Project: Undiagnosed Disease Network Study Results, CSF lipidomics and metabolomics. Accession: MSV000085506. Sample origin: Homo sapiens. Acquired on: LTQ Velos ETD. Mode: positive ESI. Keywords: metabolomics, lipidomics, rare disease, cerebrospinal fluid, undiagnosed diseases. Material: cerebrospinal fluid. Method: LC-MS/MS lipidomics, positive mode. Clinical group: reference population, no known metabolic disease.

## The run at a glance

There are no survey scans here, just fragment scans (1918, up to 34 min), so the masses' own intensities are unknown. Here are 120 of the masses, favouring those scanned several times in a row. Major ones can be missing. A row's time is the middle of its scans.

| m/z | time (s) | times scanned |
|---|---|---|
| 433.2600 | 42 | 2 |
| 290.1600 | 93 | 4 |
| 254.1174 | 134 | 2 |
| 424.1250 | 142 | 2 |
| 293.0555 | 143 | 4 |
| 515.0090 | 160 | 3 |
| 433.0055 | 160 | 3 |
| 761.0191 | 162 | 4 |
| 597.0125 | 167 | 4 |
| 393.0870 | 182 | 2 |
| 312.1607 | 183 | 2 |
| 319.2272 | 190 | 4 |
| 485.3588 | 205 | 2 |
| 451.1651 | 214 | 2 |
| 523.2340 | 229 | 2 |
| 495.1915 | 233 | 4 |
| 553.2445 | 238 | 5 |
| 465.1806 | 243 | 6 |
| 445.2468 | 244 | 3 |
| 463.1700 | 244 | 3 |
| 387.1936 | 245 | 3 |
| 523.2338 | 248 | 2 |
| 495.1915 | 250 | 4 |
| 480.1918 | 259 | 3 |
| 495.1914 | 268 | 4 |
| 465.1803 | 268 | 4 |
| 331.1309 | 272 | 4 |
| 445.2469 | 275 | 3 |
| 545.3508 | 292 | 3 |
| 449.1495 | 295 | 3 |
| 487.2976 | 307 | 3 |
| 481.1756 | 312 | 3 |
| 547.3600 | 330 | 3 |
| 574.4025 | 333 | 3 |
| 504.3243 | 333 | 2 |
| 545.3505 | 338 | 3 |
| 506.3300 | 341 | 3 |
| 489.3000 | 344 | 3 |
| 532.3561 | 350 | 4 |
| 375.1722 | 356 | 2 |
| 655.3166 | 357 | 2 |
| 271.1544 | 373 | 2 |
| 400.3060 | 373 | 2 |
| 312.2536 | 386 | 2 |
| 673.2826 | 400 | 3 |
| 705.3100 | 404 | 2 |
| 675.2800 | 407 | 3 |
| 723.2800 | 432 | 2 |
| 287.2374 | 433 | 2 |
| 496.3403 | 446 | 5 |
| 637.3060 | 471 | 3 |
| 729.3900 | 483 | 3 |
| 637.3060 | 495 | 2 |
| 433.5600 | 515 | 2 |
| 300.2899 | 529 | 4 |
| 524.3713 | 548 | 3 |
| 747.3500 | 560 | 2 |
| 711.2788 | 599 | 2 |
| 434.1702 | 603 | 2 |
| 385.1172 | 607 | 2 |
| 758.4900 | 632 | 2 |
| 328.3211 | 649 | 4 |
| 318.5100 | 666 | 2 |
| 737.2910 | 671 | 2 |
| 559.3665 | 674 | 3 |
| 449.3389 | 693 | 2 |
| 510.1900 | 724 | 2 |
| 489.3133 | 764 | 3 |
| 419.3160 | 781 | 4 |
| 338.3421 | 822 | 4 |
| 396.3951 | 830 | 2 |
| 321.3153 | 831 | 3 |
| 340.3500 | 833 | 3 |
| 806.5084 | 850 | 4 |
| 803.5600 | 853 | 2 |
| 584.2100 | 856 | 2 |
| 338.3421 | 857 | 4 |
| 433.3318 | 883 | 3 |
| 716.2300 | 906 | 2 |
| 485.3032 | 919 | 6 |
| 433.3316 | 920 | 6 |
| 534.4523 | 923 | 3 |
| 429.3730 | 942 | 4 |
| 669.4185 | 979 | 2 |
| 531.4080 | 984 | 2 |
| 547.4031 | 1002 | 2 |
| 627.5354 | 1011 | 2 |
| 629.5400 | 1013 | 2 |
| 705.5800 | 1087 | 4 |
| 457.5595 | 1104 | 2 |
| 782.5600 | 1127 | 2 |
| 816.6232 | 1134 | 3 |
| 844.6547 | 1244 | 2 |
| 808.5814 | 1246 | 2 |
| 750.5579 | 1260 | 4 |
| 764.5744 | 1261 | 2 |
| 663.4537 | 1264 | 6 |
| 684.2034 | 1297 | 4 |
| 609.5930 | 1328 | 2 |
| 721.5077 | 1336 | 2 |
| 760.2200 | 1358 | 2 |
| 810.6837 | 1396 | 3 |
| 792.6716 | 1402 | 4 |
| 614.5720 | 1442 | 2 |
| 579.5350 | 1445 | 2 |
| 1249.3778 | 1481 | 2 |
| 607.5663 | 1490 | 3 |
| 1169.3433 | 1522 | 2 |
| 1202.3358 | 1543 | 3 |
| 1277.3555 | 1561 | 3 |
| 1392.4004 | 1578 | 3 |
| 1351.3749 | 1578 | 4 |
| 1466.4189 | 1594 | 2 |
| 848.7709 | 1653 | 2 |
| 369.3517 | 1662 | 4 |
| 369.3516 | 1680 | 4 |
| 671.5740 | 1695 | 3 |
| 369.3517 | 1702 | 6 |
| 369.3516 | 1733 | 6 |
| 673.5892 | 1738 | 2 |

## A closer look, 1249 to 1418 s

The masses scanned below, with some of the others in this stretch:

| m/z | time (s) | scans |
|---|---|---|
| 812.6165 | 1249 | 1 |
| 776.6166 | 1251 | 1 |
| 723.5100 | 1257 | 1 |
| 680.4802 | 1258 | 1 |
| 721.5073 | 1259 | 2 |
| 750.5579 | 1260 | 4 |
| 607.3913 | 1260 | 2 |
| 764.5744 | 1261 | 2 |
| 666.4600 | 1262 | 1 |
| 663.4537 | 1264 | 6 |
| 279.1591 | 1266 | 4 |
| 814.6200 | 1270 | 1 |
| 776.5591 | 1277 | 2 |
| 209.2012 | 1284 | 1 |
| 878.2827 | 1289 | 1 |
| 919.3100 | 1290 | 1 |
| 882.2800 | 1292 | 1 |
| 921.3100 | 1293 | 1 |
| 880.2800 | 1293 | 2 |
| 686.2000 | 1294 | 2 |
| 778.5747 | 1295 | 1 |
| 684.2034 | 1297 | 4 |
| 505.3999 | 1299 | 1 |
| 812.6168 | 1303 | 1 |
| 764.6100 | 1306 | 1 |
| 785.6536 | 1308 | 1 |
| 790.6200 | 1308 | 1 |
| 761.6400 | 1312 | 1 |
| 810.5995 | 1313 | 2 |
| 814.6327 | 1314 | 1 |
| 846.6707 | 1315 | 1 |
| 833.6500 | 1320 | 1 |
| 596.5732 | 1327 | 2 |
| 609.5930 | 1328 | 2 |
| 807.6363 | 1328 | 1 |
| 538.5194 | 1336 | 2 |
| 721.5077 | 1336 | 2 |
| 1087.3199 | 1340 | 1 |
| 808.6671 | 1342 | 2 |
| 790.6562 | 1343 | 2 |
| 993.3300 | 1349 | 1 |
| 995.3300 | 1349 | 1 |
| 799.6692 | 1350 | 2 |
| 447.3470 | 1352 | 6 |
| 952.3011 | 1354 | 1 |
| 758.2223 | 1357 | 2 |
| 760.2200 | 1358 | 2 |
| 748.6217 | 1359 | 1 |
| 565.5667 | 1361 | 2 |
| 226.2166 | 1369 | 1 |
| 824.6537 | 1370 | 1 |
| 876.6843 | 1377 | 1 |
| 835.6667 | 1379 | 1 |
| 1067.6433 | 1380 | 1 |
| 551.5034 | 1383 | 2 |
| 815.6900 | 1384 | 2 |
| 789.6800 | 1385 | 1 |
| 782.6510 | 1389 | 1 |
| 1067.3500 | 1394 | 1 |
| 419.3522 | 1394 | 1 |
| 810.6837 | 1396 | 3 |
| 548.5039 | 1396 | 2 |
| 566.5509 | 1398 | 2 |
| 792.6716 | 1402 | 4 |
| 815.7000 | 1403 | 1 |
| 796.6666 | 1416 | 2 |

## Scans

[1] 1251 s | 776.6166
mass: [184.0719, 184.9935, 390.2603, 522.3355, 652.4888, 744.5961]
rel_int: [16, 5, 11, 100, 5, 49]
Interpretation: Ion formula probably C43H87NO8P+.

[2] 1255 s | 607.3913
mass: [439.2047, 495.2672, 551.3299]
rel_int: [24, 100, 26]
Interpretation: Likely formula C38H55O4P ([M+H]+, ion C38H56O4P+). Likely class: Organic phosphoric acids and derivatives.
Chance of each structure for C38H55O4P [M+H]+:
- CC(C)(C)c1ccc(OP(=O)(Oc2ccc(C(C)(C)C)cc2C(C)(C)C)Oc2ccc(C(C)(C)C)cc2C(C)(C)C)cc1 (in silico): 0.16
- (2-tert-butylphenyl) bis(2,4-ditert-butylphenyl) phosphate, CC(C)(C)c1ccc(OP(=O)(Oc2ccccc2C(C)(C)C)Oc2ccc(C(C)(C)C)cc2C(C)(C)C)c(C(C)(C)C)c1: 0.04
- something else: 0.80
Peak formulas, by exact mass:
- 439.2047 C26H32O4P+ loss of C12H24
- 495.2672 C30H40O4P+ loss of C8H16
- 551.3299 C34H48O4P+ loss of C4H8

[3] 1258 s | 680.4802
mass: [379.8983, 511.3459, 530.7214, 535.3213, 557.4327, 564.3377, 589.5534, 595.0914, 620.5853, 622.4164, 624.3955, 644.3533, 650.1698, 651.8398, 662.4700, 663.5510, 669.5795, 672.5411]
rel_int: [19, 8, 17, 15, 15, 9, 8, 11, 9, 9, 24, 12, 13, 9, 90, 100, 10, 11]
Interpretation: Ion formula probably C42H67NO4P+. This ion alone may not settle the call.

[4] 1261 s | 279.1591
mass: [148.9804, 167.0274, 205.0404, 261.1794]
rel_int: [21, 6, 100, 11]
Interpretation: The ion is C16H23O4+. A better scan would help confirm this. Some main peaks are unassigned, so the spectrum may be mixed.

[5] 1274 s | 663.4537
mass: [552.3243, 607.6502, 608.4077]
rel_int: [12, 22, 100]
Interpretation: The ion is C42H64O4P+. A better scan would help confirm this. Some main peaks are unassigned, so the spectrum may be mixed.

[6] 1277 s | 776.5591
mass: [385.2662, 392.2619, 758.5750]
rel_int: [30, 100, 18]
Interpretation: Ion formula probably C45H79NO7P+. A better scan would help confirm this.

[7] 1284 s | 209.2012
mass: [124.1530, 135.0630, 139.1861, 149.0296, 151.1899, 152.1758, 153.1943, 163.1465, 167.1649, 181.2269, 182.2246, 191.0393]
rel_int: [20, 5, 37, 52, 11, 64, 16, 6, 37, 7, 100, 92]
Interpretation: The ion is C13H25N2+. A better scan would help confirm this.

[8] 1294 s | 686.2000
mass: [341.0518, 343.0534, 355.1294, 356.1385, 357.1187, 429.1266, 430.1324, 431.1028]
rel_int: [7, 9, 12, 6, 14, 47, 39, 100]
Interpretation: Reads as siloxane background ion. A better scan would help confirm this.

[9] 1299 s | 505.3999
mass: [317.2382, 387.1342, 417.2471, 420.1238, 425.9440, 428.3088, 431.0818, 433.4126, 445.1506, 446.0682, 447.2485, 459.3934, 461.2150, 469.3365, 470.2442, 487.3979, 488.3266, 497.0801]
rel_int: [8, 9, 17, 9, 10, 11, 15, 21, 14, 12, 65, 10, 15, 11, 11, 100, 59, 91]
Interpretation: Ion formula probably C30H53N2O4+. A better scan would help confirm this.

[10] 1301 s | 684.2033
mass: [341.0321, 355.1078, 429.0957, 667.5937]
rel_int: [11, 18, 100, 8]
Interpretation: Reads as siloxane background ion. A better scan would help confirm this.

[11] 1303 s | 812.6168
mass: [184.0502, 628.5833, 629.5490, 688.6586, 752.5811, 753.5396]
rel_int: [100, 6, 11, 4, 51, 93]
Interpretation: Ion formula probably C46H87NO8P+.

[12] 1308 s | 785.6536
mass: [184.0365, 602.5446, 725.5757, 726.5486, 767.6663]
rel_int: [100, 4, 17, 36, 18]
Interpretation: Probably SM 40:2;O2, C45H89N2O6P, as [M+H]+. A better scan would help confirm this.
Peak formulas, by exact mass:
- 184.0365 C4H11NO5P+

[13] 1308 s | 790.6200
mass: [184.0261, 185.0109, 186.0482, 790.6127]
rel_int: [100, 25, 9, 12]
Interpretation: Ion formula probably C47H84NO8+. A better scan would help confirm this. Some main peaks are unassigned, so the spectrum may be mixed.

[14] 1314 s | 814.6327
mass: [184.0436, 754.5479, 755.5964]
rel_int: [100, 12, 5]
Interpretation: Ion formula probably C46H89NO8P+.
Peak formulas, by exact mass:
- 755.5964 C44H84O7P+ loss of C2H5NO

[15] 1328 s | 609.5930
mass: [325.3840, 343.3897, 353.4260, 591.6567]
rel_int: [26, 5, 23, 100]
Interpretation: The ion is C38H77N2O3+. A better scan would help confirm this. Some main peaks are unassigned, so the spectrum may be mixed.

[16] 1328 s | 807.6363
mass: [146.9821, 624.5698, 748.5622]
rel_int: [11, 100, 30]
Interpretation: Tentatively the lipid SM 40:2;O2 (C45H89N2O6P, [M+Na]+).
Peak formulas, by exact mass:
- 146.9821 C2H5NaO4P+
- 624.5698 C40H75NNaO2+ loss of C5H14NO4P
- 748.5622 C42H80NNaO6P+ loss of C3H9N

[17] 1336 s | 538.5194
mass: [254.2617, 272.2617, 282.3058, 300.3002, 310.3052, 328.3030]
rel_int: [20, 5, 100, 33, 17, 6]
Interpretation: Ion formula probably C34H68NO3+.

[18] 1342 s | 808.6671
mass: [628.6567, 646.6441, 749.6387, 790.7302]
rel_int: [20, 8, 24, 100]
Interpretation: The ion is C48H90NO8+. A better scan would help confirm this. Some main peaks are unassigned, so the spectrum may be mixed.

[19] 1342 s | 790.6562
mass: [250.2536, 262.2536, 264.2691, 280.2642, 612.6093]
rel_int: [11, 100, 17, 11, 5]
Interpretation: Tentatively the lipid HexCer 42:3;O2 (C48H89NO8, [M+H-H2O]+).
Peak formulas, by exact mass:
- 250.2536 C17H32N+
- 262.2536 C18H32N+
- 264.2691 C18H34N+
- 280.2642 C18H34NO+
- 612.6093 C42H78NO+ loss of C6H10O6

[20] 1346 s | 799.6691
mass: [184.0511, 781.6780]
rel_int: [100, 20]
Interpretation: Ion formula probably C46H92N2O6P+. A better scan would help confirm this.

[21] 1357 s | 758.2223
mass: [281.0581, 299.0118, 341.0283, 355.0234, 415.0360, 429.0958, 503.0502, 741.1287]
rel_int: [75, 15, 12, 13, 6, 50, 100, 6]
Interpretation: Reads as siloxane background ion. A better scan would help confirm this.

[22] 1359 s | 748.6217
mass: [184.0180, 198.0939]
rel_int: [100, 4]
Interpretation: Ion formula probably C42H87NO7P+. A better scan would help confirm this. Some main peaks are unassigned, so the spectrum may be mixed.

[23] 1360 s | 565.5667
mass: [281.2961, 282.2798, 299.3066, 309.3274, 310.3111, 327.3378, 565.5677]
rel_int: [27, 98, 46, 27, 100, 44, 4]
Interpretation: [M+H]+ of C36H72N2O2; probably N-[2-(hexadecanoylamino)ethyl]octadecanamide, CCCCCCCCCCCCCCCCCC(=O)NCCNC(=O)CCCCCCCCCCCCCCC or a near isomer. Likely class: Fatty Acyls.
Peak formulas, by exact mass:
- 281.2961 C18H37N2+
- 282.2798 C18H36NO+
- 299.3066 C18H39N2O+
- 309.3274 C20H41N2+
- 310.3111 C20H40NO+
- 327.3378 C20H43N2O+
- 565.5677 C36H73N2O2+ precursor

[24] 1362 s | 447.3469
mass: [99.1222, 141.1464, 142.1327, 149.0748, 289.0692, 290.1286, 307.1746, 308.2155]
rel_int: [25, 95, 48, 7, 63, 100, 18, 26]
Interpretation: Ion formula probably C28H47O4+. A better scan would help confirm this. Some main peaks are unassigned, so the spectrum may be mixed.

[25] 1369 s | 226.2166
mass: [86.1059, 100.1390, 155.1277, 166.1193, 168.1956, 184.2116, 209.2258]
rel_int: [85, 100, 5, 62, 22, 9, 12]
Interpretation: Ion formula probably C14H28NO+. A better scan would help confirm this.

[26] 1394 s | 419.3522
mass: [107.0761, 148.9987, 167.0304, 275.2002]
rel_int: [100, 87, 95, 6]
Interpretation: Likely formula C27H46O3 ([M+H]+, ion C27H47O3+). Some main peaks are unassigned, so the spectrum may be mixed.

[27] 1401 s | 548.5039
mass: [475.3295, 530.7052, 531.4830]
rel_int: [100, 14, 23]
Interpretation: Ion formula probably C35H66NO3+. A better scan would help confirm this. Some main peaks are unassigned, so the spectrum may be mixed.

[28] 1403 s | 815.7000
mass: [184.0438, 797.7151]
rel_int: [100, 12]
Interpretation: Probably SM 42:1;O2, C47H96N2O6P, as [M]+.

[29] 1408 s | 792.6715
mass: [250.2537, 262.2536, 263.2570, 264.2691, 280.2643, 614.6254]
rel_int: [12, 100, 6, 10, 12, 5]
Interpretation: Tentatively the lipid HexCer 42:2;O2 (C48H91NO8, [M+H-H2O]+).
Peak formulas, by exact mass:
- 250.2537 C17H32N+
- 262.2536 C18H32N+
- 264.2691 C18H34N+
- 280.2643 C18H34NO+
- 614.6254 C42H80NO+ loss of C6H10O6

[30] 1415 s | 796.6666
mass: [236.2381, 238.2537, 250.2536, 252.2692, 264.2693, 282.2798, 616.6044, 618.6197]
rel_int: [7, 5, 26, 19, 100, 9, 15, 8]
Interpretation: hexosylceramide; HexCer 18:1;O2/23:1; C47H89NO8; [M+H]+.
Peak formulas, by exact mass:
- 236.2381 C16H30N+
- 238.2537 C16H32N+
- 250.2536 C17H32N+
- 252.2692 C17H34N+
- 264.2693 C18H34N+
- 282.2798 C18H36NO+
- 616.6044 C41H78NO2+ loss of C6H12O6
- 618.6197 C41H80NO2+ loss of C6H10O6

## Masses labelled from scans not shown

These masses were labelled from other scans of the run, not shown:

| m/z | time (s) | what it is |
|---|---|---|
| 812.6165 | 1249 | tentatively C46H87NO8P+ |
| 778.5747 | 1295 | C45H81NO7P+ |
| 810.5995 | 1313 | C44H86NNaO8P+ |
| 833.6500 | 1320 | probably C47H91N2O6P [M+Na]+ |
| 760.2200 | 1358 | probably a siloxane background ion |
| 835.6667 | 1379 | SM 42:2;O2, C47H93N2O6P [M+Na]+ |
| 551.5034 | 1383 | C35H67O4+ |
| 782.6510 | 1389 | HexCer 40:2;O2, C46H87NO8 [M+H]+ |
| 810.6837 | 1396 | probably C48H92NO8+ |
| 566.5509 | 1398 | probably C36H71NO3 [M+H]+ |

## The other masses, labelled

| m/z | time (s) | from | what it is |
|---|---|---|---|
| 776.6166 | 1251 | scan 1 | tentatively C43H87NO8P+ |
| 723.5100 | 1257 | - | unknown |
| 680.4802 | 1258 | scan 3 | tentatively C42H67NO4P+ |
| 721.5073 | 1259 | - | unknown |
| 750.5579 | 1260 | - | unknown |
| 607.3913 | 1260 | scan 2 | probably C38H55O4P [M+H]+ |
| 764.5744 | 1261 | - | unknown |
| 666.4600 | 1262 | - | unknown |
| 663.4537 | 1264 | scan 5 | probably C42H64O4P+ (the spectrum may be mixed) |
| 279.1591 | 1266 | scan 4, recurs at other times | probably C16H23O4+ (the spectrum may be mixed) (perhaps background, or a peak's tail) |
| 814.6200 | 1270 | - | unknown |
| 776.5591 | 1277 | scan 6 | tentatively C45H79NO7P+ |
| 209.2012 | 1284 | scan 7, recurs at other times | probably C13H25N2+ (perhaps background, or a peak's tail) |
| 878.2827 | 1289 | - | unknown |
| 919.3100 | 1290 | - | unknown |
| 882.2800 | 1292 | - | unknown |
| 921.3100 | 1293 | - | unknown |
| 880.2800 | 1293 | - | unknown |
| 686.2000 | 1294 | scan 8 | probably a siloxane background ion |
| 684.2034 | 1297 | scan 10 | probably a siloxane background ion |
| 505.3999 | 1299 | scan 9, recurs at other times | tentatively C30H53N2O4+ (perhaps background, or a peak's tail) |
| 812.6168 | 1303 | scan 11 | tentatively C46H87NO8P+ |
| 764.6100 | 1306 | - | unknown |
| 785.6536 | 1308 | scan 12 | likely SM 40:2;O2, C45H89N2O6P [M+H]+ |
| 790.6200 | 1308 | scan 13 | tentatively C47H84NO8+ (the spectrum may be mixed) |
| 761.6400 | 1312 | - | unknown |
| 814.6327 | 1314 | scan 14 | tentatively C46H89NO8P+ |
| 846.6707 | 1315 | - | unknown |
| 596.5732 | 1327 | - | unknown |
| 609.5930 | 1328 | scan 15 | probably C38H77N2O3+ (the spectrum may be mixed) |
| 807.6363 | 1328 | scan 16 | tentatively SM 40:2;O2, C45H89N2O6P [M+Na]+ |
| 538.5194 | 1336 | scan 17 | tentatively C34H68NO3+ |
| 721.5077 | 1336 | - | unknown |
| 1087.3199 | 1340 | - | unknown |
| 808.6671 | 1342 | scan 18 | probably C48H90NO8+ (the spectrum may be mixed) |
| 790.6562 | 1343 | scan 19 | tentatively HexCer 42:3;O2, C48H89NO8 [M+H-H2O]+ |
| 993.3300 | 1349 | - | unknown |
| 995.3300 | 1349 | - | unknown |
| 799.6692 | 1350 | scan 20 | tentatively C46H92N2O6P+ |
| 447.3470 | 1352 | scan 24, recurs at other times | tentatively C28H47O4+ (the spectrum may be mixed) (perhaps background, or a peak's tail) |
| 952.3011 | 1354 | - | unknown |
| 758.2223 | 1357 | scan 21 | probably a siloxane background ion |
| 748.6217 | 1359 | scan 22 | tentatively C42H87NO7P+ (the spectrum may be mixed) |
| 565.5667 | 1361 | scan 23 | likely N-[2-(hexadecanoylamino)ethyl]octadecanamide or an isomer, C36H72N2O2 [M+H]+, usually a lab contaminant |
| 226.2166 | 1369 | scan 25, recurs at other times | tentatively C14H28NO+ (perhaps background, or a peak's tail) |
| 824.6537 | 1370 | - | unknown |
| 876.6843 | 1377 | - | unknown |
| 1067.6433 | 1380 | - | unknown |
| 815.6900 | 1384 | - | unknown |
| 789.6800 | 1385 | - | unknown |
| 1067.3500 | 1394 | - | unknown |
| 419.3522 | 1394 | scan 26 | probably C27H46O3 [M+H]+ (the spectrum may be mixed) |
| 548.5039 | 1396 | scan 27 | tentatively C35H66NO3+ (the spectrum may be mixed) |
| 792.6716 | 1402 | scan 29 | tentatively HexCer 42:2;O2, C48H91NO8 [M+H-H2O]+ |
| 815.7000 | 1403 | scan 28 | likely SM 42:1;O2, C47H96N2O6P [M]+ |
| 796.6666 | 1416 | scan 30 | HexCer 18:1;O2/23:1, C47H89NO8 [M+H]+ |